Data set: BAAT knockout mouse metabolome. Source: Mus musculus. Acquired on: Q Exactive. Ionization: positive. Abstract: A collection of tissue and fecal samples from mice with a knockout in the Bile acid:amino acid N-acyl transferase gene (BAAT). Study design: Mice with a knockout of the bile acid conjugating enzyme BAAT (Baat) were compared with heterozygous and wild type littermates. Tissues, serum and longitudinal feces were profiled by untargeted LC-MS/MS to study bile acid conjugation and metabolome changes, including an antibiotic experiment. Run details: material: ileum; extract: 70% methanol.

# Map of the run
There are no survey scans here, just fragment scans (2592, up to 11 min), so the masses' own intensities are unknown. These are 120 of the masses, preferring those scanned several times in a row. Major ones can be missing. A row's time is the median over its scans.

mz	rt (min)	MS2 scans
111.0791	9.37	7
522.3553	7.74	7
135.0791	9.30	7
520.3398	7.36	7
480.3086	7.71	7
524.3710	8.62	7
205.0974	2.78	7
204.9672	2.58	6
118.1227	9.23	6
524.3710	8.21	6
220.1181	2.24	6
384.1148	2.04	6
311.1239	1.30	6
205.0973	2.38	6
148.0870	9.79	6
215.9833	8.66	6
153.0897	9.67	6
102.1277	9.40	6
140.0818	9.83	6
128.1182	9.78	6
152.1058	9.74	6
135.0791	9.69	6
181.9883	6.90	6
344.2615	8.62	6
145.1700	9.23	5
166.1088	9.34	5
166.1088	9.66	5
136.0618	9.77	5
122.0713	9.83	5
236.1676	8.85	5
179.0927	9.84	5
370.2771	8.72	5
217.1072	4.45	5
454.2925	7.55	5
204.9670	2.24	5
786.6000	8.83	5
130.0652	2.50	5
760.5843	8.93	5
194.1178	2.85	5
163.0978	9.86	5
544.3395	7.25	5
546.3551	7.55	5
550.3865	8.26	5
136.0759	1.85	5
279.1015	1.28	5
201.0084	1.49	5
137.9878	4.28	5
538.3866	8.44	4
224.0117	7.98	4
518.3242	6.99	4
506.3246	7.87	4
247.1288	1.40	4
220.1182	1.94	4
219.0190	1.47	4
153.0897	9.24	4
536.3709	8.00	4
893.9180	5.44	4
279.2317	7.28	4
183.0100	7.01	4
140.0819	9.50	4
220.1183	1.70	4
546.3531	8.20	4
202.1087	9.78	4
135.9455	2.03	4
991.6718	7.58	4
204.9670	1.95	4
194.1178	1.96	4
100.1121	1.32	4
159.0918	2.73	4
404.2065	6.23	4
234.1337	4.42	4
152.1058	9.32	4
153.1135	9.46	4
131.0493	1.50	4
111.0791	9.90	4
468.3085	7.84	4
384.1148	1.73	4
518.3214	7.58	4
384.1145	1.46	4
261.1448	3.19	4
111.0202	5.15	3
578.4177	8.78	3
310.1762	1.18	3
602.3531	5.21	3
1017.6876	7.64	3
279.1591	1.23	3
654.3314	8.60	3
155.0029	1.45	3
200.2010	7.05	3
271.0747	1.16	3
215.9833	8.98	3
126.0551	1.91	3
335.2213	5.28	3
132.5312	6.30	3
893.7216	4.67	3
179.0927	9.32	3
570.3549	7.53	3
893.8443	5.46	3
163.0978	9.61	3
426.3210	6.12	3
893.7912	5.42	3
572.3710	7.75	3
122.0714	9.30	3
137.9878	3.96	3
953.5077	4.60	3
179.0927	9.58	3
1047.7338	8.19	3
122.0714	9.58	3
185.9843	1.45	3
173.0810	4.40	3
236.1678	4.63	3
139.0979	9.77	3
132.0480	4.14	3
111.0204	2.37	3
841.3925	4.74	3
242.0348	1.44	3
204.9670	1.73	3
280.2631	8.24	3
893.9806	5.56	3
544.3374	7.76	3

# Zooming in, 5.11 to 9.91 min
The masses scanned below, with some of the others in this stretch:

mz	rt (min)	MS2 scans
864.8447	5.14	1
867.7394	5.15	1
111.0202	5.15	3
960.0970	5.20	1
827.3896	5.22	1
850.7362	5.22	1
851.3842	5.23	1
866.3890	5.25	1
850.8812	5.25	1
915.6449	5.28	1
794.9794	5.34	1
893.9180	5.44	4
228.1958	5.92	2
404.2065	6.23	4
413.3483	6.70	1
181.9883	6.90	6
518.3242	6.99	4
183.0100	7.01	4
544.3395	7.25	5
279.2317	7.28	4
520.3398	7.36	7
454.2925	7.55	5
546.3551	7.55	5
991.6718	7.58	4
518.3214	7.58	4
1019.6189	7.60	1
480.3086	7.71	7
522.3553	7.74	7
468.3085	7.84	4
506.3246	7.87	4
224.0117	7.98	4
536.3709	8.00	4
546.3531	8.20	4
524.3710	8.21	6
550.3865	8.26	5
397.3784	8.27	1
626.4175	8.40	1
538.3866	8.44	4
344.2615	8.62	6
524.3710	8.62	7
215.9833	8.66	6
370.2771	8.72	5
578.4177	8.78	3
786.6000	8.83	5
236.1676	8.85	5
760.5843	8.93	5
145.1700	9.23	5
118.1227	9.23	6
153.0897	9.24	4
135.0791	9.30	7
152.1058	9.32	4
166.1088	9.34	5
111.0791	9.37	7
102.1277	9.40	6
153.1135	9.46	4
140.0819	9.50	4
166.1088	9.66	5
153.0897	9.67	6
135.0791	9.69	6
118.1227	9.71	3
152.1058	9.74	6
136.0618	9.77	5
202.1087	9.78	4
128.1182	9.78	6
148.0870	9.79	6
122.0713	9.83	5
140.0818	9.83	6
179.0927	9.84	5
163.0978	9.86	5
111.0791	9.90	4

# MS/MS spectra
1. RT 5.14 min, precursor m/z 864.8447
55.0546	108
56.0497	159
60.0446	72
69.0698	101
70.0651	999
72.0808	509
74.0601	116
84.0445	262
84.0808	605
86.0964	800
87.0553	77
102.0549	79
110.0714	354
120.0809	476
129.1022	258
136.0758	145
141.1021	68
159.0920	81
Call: Fragments with one fitting formula: 159.0920 C10H11N2+, 141.1021 C7H13N2O+, 136.0758 C8H10NO+, 129.1022 C6H13N2O+, 120.0809 C8H10N+, 110.0714 C5H8N3+, 102.0549 C4H8NO2+, 87.0553 C3H7N2O+, 86.0964 C5H12N+, 84.0808 C5H10N+, 84.0445 C4H6NO+, 74.0601 C3H8NO+, 72.0808 C4H10N+, 70.0651 C4H8N+, 69.0698 C5H9+, 60.0446 C2H6NO+, 56.0497 C3H6N+, 55.0546 C4H7+. Commonly read as 120.0809 (phenylalanine immonium), 110.0714 (histidine immonium), 86.0964 (leucine or isoleucine immonium), though other structures fit. No confident formula. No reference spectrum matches.

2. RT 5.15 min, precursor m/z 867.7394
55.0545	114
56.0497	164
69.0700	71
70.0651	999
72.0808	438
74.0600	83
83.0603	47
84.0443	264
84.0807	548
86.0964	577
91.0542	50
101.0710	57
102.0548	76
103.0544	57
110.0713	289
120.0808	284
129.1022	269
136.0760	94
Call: Fragments with one fitting formula: 136.0760 C8H10NO+, 129.1022 C6H13N2O+, 120.0808 C8H10N+, 110.0713 C5H8N3+, 103.0544 C8H7+, 102.0548 C4H8NO2+, 101.0710 C4H9N2O+, 86.0964 C5H12N+, 84.0807 C5H10N+, 84.0443 C4H6NO+, 74.0600 C3H8NO+, 72.0808 C4H10N+, 70.0651 C4H8N+, 69.0700 C5H9+, 56.0497 C3H6N+, 55.0545 C4H7+. Commonly read as 120.0808 (phenylalanine immonium), 110.0713 (histidine immonium), 86.0964 (leucine or isoleucine immonium), though other structures fit. No confident formula. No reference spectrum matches.

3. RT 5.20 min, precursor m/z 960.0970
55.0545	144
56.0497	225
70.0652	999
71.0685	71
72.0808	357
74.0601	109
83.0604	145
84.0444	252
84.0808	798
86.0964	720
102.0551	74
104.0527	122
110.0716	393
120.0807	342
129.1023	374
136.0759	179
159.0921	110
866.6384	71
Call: Fragments with one fitting formula: 159.0921 C10H11N2+, 136.0759 C8H10NO+, 129.1023 C6H13N2O+, 120.0807 C8H10N+, 110.0716 C5H8N3+, 102.0551 C4H8NO2+, 86.0964 C5H12N+, 84.0808 C5H10N+, 84.0444 C4H6NO+, 83.0604 C4H7N2+, 74.0601 C3H8NO+, 72.0808 C4H10N+, 70.0652 C4H8N+, 56.0497 C3H6N+, 55.0545 C4H7+. Commonly read as 136.0759 (tyrosine immonium), 120.0807 (phenylalanine immonium), 110.0716 (histidine immonium), though other structures fit. No confident formula. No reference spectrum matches.

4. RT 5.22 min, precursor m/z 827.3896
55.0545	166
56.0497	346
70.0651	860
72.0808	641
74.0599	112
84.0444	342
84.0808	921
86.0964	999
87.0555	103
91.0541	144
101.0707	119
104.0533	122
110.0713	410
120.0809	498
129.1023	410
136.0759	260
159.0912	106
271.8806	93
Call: Fragments with one fitting formula: 159.0912 C10H11N2+, 136.0759 C8H10NO+, 129.1023 C6H13N2O+, 120.0809 C8H10N+, 110.0713 C5H8N3+, 101.0707 C4H9N2O+, 91.0541 C7H7+, 87.0555 C3H7N2O+, 86.0964 C5H12N+, 84.0808 C5H10N+, 84.0444 C4H6NO+, 74.0599 C3H8NO+, 72.0808 C4H10N+, 70.0651 C4H8N+, 56.0497 C3H6N+, 55.0545 C4H7+. Commonly read as 136.0759 (tyrosine immonium), 120.0809 (phenylalanine immonium), 110.0713 (histidine immonium), though other structures fit. No confident formula. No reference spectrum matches.

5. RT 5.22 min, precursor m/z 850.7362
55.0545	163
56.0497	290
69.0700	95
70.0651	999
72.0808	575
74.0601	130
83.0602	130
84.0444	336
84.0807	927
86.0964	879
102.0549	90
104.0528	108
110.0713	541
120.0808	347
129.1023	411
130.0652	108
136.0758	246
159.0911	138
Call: Fragments with one fitting formula: 159.0911 C10H11N2+, 136.0758 C8H10NO+, 130.0652 C9H8N+, 129.1023 C6H13N2O+, 120.0808 C8H10N+, 110.0713 C5H8N3+, 102.0549 C4H8NO2+, 86.0964 C5H12N+, 84.0807 C5H10N+, 84.0444 C4H6NO+, 83.0602 C4H7N2+, 74.0601 C3H8NO+, 72.0808 C4H10N+, 70.0651 C4H8N+, 69.0700 C5H9+, 56.0497 C3H6N+, 55.0545 C4H7+. Commonly read as 136.0758 (tyrosine immonium), 120.0808 (phenylalanine immonium), 110.0713 (histidine immonium), though other structures fit. No confident formula. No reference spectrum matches.

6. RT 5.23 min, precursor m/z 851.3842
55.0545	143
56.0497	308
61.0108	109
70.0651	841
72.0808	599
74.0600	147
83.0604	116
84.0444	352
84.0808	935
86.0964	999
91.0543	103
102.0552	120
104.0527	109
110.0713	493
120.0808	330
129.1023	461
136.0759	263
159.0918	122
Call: Fragments with one fitting formula: 159.0918 C10H11N2+, 136.0759 C8H10NO+, 129.1023 C6H13N2O+, 120.0808 C8H10N+, 110.0713 C5H8N3+, 102.0552 C4H8NO2+, 91.0543 C7H7+, 86.0964 C5H12N+, 84.0808 C5H10N+, 84.0444 C4H6NO+, 83.0604 C4H7N2+, 74.0600 C3H8NO+, 72.0808 C4H10N+, 70.0651 C4H8N+, 56.0497 C3H6N+, 55.0545 C4H7+. Commonly read as 136.0759 (tyrosine immonium), 120.0808 (phenylalanine immonium), 110.0713 (histidine immonium), though other structures fit. No confident formula. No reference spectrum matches.

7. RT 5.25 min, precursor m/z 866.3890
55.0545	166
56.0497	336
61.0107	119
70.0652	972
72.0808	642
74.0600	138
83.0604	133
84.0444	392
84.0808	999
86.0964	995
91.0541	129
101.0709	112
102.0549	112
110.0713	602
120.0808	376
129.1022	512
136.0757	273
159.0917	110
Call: Fragments with one fitting formula: 159.0917 C10H11N2+, 136.0757 C8H10NO+, 129.1022 C6H13N2O+, 120.0808 C8H10N+, 110.0713 C5H8N3+, 102.0549 C4H8NO2+, 101.0709 C4H9N2O+, 91.0541 C7H7+, 86.0964 C5H12N+, 84.0808 C5H10N+, 84.0444 C4H6NO+, 83.0604 C4H7N2+, 74.0600 C3H8NO+, 72.0808 C4H10N+, 70.0652 C4H8N+, 56.0497 C3H6N+, 55.0545 C4H7+. Commonly read as 136.0757 (tyrosine immonium), 120.0808 (phenylalanine immonium), 110.0713 (histidine immonium), though other structures fit. No confident formula. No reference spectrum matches.

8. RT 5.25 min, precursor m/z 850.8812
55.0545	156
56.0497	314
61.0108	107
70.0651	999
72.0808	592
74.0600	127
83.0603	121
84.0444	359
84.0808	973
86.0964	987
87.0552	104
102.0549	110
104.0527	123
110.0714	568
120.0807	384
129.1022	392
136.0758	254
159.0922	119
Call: Fragments with one fitting formula: 159.0922 C10H11N2+, 136.0758 C8H10NO+, 129.1022 C6H13N2O+, 120.0807 C8H10N+, 110.0714 C5H8N3+, 102.0549 C4H8NO2+, 87.0552 C3H7N2O+, 86.0964 C5H12N+, 84.0808 C5H10N+, 84.0444 C4H6NO+, 83.0603 C4H7N2+, 74.0600 C3H8NO+, 72.0808 C4H10N+, 70.0651 C4H8N+, 56.0497 C3H6N+, 55.0545 C4H7+. Commonly read as 136.0758 (tyrosine immonium), 120.0807 (phenylalanine immonium), 110.0714 (histidine immonium), though other structures fit. No confident formula. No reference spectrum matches.

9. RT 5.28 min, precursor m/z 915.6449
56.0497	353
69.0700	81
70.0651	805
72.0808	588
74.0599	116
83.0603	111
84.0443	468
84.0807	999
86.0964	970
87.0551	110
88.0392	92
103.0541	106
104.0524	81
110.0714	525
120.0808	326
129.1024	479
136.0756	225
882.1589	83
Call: Fragments with one fitting formula: 136.0756 C8H10NO+, 129.1024 C6H13N2O+, 120.0808 C8H10N+, 110.0714 C5H8N3+, 103.0541 C8H7+, 88.0392 C3H6NO2+, 87.0551 C3H7N2O+, 86.0964 C5H12N+, 84.0807 C5H10N+, 84.0443 C4H6NO+, 83.0603 C4H7N2+, 74.0599 C3H8NO+, 72.0808 C4H10N+, 70.0651 C4H8N+, 69.0700 C5H9+, 56.0497 C3H6N+. Commonly read as 136.0756 (tyrosine immonium), 120.0808 (phenylalanine immonium), 110.0714 (histidine immonium), though other structures fit. No confident formula. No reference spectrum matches.

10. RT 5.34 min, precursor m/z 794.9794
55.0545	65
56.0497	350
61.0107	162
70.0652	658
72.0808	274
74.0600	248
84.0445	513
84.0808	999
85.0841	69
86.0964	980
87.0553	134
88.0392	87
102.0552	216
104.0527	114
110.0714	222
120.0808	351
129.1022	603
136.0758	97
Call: Fragments with one fitting formula: 136.0758 C8H10NO+, 129.1022 C6H13N2O+, 120.0808 C8H10N+, 110.0714 C5H8N3+, 102.0552 C4H8NO2+, 88.0392 C3H6NO2+, 87.0553 C3H7N2O+, 86.0964 C5H12N+, 84.0808 C5H10N+, 84.0445 C4H6NO+, 74.0600 C3H8NO+, 72.0808 C4H10N+, 70.0652 C4H8N+, 56.0497 C3H6N+, 55.0545 C4H7+. Commonly read as 120.0808 (phenylalanine immonium), 110.0714 (histidine immonium), 86.0964 (leucine or isoleucine immonium), though other structures fit. No confident formula. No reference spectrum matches.

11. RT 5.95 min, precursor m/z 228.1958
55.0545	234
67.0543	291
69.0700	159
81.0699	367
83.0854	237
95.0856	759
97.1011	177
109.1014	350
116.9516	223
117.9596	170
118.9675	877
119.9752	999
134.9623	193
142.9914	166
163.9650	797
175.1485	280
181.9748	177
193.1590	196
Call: The ion is C13H26NO2+. Some main peaks are unassigned, so the spectrum may be mixed.

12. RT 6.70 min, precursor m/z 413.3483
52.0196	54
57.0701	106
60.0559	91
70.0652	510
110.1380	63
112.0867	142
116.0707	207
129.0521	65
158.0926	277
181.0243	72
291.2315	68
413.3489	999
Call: [M+H]+ of C22H44N4O3; a weak lead is C16:0 N-Acyl Arginine, CCCCCCCCCCCCCCCC(=O)NC(CCCN=C(N)N)C(=O)O or something close to it.
Assigned peaks: m/z 413.3489 precursor; m/z 291.2315 C19H31O2+; m/z 158.0926 C6H12N3O2+; m/z 116.0707 C5H10NO2+; m/z 112.0867 C5H10N3+; m/z 70.0652 C4H8N+; m/z 57.0701 C4H9+
Chance of each structure for C22H44N4O3 [M+H]+: 0.25 C16:0 N-Acyl Arginine, CCCCCCCCCCCCCCCC(=O)NC(CCCN=C(N)N)C(=O)O; 0.12 CCCCCCCCCCCCCCCC(=O)N(CCCC(N)C(=O)O)C(=N)N; 0.03 CCCCCCCCCCCCCCCC(=O)OC(=O)C(N)CCCN=C(N)N; 0.60 none of these

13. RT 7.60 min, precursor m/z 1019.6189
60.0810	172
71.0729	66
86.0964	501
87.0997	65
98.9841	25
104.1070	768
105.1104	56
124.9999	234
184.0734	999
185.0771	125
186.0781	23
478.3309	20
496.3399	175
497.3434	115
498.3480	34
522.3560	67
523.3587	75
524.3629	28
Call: Fragments with one fitting formula: 104.1070 C5H14NO+, 86.0964 C5H12N+, 60.0810 C3H10N+. Commonly read as 104.1070 (choline), though other structures fit. No confident formula. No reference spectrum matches.

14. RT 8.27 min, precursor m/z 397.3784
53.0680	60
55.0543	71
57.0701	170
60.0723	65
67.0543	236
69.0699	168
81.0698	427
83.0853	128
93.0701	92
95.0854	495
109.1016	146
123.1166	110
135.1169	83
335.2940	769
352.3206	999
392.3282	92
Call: Precursor loses C2H7N to 352.3206. Tentative formulas, best first: C24H49N2O2+, score 0.65. The first would be C24H48N2O2 as [M+H]+. Under C24H49N2O2+: fragment formulas: 352.3206 C22H42NO2+, 135.1169 C10H15+, 123.1166 C9H15+, 109.1016 C8H13+, 95.0854 C7H11+, 93.0701 C7H9+, 83.0853 C6H11+, 81.0698 C6H9+, 69.0699 C5H9+, 67.0543 C5H7+, 57.0701 C4H9+, 55.0543 C4H7+. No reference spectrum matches.

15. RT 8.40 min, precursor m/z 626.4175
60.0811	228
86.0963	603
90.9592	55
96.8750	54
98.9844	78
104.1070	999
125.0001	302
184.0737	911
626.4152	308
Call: Likely the lipid LPC 26:5 (C34H60NO7P, [M+H]+).
Assigned peaks: m/z 626.4152 precursor; m/z 184.0737 C5H15NO4P+; m/z 125.0001 C2H6O4P+; m/z 104.1070 C5H14NO+; m/z 98.9844 H4O4P+; m/z 86.0963 C5H12N+; m/z 60.0811 C3H10N+

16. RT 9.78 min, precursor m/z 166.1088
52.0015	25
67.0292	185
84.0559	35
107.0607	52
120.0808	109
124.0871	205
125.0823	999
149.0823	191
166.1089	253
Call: The ion is C7H12N5+.
Assigned peaks: m/z 166.1089 precursor; m/z 149.0823 C7H9N4+ (NH3 lost); m/z 125.0823 C5H9N4+ (C2H3N lost); m/z 124.0871 C6H10N3+ (CH2N2 lost); m/z 107.0607 C6H7N2+ (CH5N3 lost); m/z 67.0292 C3H3N2+ (C4H9N3 lost)

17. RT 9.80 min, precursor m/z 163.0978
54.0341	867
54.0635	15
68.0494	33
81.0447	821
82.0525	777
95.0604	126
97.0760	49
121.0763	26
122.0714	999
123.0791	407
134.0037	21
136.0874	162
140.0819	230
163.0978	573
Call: The ion is C8H11N4+.
Assigned peaks: m/z 163.0978 precursor; m/z 136.0874 C7H10N3+ (HCN lost); m/z 123.0791 C6H9N3+•; m/z 122.0714 C6H8N3+ (C2H3N lost); m/z 97.0760 C5H9N2+ (C3H2N2 lost); m/z 95.0604 C5H7N2+ (C3H4N2 lost); m/z 81.0447 C4H5N2+ (C4H6N2 lost); m/z 54.0341 C3H4N+

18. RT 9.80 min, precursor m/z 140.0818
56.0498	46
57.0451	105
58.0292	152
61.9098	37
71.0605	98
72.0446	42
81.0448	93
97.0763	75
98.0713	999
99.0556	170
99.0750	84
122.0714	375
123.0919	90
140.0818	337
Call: The ion is C6H10N3O+. Class: Organonitrogen compounds.
Assigned peaks: m/z 140.0818 precursor; m/z 122.0714 C6H8N3+ (H2O lost); m/z 99.0556 C4H7N2O+ (C2H3N lost); m/z 98.0713 C4H8N3+ (C2H2O lost); m/z 97.0763 C5H9N2+ (HNCO lost); m/z 81.0448 C4H5N2+ (C2H5NO lost); m/z 72.0446 C3H6NO+ (C3H4N2 lost); m/z 71.0605 C3H7N2+ (C3H3NO lost); m/z 58.0292 C2H4NO+ (C4H6N2 lost); m/z 57.0451 C2H5N2+ (C4H5NO lost); m/z 56.0498 C3H6N+ (C3H4N2O lost)

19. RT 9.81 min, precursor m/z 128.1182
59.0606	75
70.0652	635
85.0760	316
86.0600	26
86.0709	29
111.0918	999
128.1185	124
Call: C6H14N3+; most likely C6H13N3 as [M+H]+. No structure assigned.
Assigned peaks: m/z 128.1185 precursor; m/z 111.0918 C6H11N2+ (NH3 lost); m/z 85.0760 C4H9N2+ (C2H5N lost); m/z 70.0652 C4H8N+ (C2H6N2 lost); m/z 59.0606 C2H7N2+ (C4H7N lost)
Chance of each structure for C6H13N3 [M+H]+: 0.23 2-(2-methyl-4,5-dihydroimidazol-1-yl)ethanamine, CC1=NCCN1CCN; 0.06 (2-methyl-1,4,5,6-tetrahydropyrimidin-6-yl)methanamine, CC1=NCCC(CN)N1; 0.04 2,6-dimethyl-1,4,5,6-tetrahydropyrimidin-4-amine, CC1=NC(N)CC(C)N1; 0.67 none of these

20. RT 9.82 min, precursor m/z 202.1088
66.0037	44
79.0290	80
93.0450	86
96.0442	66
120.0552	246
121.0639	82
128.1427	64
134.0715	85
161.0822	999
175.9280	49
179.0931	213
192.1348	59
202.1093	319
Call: The ion is C10H12N5+.
Assigned peaks: m/z 202.1093 precursor; m/z 161.0822 C8H9N4+ (C2H3N lost); m/z 134.0715 C7H8N3+ (C3H4N2 lost); m/z 120.0552 C6H6N3+ (C4H6N2 lost); m/z 93.0450 C5H5N2+; m/z 79.0290 C4H3N2+

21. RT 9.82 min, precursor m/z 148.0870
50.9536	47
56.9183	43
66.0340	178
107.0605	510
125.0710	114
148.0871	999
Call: The ion is C8H10N3+.
Assigned peaks: m/z 148.0871 precursor; m/z 107.0605 C6H7N2+ (C2H3N lost); m/z 66.0340 C4H4N+ (C4H6N2 lost)

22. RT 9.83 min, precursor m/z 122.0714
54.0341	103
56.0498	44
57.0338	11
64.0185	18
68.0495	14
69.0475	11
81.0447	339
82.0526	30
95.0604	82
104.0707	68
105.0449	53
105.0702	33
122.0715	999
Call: The ion is C6H8N3+.
Assigned peaks: m/z 122.0715 precursor; m/z 105.0449 C6H5N2+ (NH3 lost); m/z 95.0604 C5H7N2+ (HCN lost); m/z 81.0447 C4H5N2+ (C2H3N lost); m/z 68.0495 C4H6N+ (C2H2N2 lost); m/z 64.0185 C4H2N+ (C2H6N2 lost); m/z 56.0498 C3H6N+ (C3H2N2 lost); m/z 54.0341 C3H4N+ (C3H4N2 lost)

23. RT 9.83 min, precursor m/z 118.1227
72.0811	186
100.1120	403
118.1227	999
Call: C6H16NO+; most likely C6H15NO as [M+H]+. No structure assigned. Class: Organonitrogen compounds.
Assigned peaks: m/z 118.1227 precursor; m/z 100.1120 C6H14N+ (H2O lost); m/z 72.0811 C4H10N+ (C2H6O lost)
Chance of each structure for C6H15NO [M+H]+: 0.21 N,N-Diethylethanolamine, CCN(CC)CCO; 0.79 none of these

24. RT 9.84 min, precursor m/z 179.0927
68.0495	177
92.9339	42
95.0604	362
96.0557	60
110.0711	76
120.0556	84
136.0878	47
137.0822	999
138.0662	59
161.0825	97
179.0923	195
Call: The ion is C8H11N4O+.
Assigned peaks: m/z 179.0923 precursor; m/z 161.0825 C8H9N4+ (H2O lost); m/z 138.0662 C6H8N3O+ (C2H3N lost); m/z 137.0822 C6H9N4+ (C2H2O lost); m/z 136.0878 C7H10N3+ (HNCO lost); m/z 120.0556 C6H6N3+ (C2H5NO lost); m/z 110.0711 C5H8N3+ (C3H3NO lost); m/z 96.0557 C4H6N3+ (C4H5NO lost); m/z 95.0604 C5H7N2+ (C3H4N2O lost); m/z 68.0495 C4H6N+

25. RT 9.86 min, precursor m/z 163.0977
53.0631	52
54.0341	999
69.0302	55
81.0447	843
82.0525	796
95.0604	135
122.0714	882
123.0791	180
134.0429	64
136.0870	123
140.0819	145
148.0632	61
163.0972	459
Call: The ion is C8H11N4+.
Assigned peaks: m/z 163.0972 precursor; m/z 136.0870 C7H10N3+ (HCN lost); m/z 123.0791 C6H9N3+•; m/z 122.0714 C6H8N3+ (C2H3N lost); m/z 95.0604 C5H7N2+ (C3H4N2 lost); m/z 81.0447 C4H5N2+ (C4H6N2 lost); m/z 54.0341 C3H4N+

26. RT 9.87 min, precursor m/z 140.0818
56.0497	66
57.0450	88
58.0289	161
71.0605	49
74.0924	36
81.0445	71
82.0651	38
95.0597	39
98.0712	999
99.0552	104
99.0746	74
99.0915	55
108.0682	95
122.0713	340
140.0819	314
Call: The ion is C6H10N3O+.
Assigned peaks: m/z 140.0819 precursor; m/z 122.0713 C6H8N3+ (H2O lost); m/z 99.0552 C4H7N2O+ (C2H3N lost); m/z 98.0712 C4H8N3+ (C2H2O lost); m/z 81.0445 C4H5N2+ (C2H5NO lost); m/z 71.0605 C3H7N2+ (C3H3NO lost); m/z 58.0289 C2H4NO+ (C4H6N2 lost); m/z 57.0450 C2H5N2+ (C4H5NO lost); m/z 56.0497 C3H6N+ (C3H4N2O lost)

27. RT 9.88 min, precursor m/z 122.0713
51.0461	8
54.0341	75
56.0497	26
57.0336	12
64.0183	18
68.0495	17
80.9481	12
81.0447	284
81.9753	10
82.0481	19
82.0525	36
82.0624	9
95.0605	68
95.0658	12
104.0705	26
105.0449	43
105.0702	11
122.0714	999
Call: The ion is C6H8N3+.
Assigned peaks: m/z 122.0714 precursor; m/z 105.0449 C6H5N2+ (NH3 lost); m/z 95.0605 C5H7N2+ (HCN lost); m/z 81.0447 C4H5N2+ (C2H3N lost); m/z 68.0495 C4H6N+ (C2H2N2 lost); m/z 64.0183 C4H2N+ (C2H6N2 lost); m/z 56.0497 C3H6N+ (C3H2N2 lost); m/z 54.0341 C3H4N+ (C3H4N2 lost)

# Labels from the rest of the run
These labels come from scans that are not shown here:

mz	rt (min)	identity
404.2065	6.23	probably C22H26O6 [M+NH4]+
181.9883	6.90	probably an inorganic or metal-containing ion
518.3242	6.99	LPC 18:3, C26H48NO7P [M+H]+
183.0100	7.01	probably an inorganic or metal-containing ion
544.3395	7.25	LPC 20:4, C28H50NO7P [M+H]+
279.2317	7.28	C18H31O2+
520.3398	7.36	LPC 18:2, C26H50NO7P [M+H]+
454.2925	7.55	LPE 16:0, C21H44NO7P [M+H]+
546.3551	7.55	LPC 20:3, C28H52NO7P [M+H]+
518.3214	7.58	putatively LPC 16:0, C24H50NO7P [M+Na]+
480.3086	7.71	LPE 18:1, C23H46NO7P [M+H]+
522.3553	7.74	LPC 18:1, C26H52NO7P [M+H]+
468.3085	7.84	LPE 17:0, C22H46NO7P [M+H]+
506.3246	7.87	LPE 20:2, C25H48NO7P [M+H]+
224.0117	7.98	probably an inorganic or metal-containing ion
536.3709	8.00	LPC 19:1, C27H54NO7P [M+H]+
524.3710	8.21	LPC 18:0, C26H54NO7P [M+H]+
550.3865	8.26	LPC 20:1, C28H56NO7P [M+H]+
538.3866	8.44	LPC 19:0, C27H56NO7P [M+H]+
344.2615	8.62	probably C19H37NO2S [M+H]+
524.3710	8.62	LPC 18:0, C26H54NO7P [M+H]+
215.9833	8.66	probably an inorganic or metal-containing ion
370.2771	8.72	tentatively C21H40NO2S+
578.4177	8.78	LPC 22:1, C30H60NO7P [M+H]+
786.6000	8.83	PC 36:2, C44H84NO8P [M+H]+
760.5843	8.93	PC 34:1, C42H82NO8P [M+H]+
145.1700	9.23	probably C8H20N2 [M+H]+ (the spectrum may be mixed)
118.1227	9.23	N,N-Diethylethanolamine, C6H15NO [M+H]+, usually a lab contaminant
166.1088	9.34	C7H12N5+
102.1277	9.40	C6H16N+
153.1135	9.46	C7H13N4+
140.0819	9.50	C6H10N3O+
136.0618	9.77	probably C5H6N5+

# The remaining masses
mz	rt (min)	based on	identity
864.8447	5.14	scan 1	unknown
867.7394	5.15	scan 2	unknown
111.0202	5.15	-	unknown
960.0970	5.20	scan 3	unknown
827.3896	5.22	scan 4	unknown
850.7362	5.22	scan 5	unknown
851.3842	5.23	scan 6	unknown
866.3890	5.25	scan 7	unknown
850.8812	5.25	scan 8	unknown
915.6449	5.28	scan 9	unknown
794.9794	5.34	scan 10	unknown
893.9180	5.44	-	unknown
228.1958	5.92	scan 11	probably C13H26NO2+ (the spectrum may be mixed)
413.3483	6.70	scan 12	tentatively C16:0 N-Acyl Arginine or an isomer, C22H44N4O3 [M+H]+
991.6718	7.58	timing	probably [2M+H]+ of the molecule that gives 518.3214 (putatively LPC 16:0)
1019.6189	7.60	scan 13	unknown
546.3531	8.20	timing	probably [M+Na]+ of the molecule that gives 524.3710 (LPC 18:0)
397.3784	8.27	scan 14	unknown
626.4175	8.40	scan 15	likely LPC 26:5, C34H60NO7P [M+H]+
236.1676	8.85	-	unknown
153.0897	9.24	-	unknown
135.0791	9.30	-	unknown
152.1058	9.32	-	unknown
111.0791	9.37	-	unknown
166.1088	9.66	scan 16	C7H12N5+
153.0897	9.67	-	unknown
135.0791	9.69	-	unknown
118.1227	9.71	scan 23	probably C6H15NO [M+H]+
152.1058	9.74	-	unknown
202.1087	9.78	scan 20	C10H12N5+
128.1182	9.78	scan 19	probably C6H13N3 [M+H]+
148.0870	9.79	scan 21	C8H10N3+
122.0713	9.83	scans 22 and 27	C6H8N3+
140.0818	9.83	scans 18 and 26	C6H10N3O+
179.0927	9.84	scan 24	C8H11N4O+
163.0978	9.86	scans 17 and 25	C8H11N4+
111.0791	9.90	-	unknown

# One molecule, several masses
- At 7.58 min, 2 masses probably come from one molecule, putatively LPC 16:0 (C24H50NO7P): 518.3214 [M+Na]+ and 991.6718 [2M+H]+.
- At 8.21 min, 2 masses probably come from one molecule, LPC 18:0 (C26H54NO7P): 524.3710 [M+H]+ and 546.3531 [M+Na]+.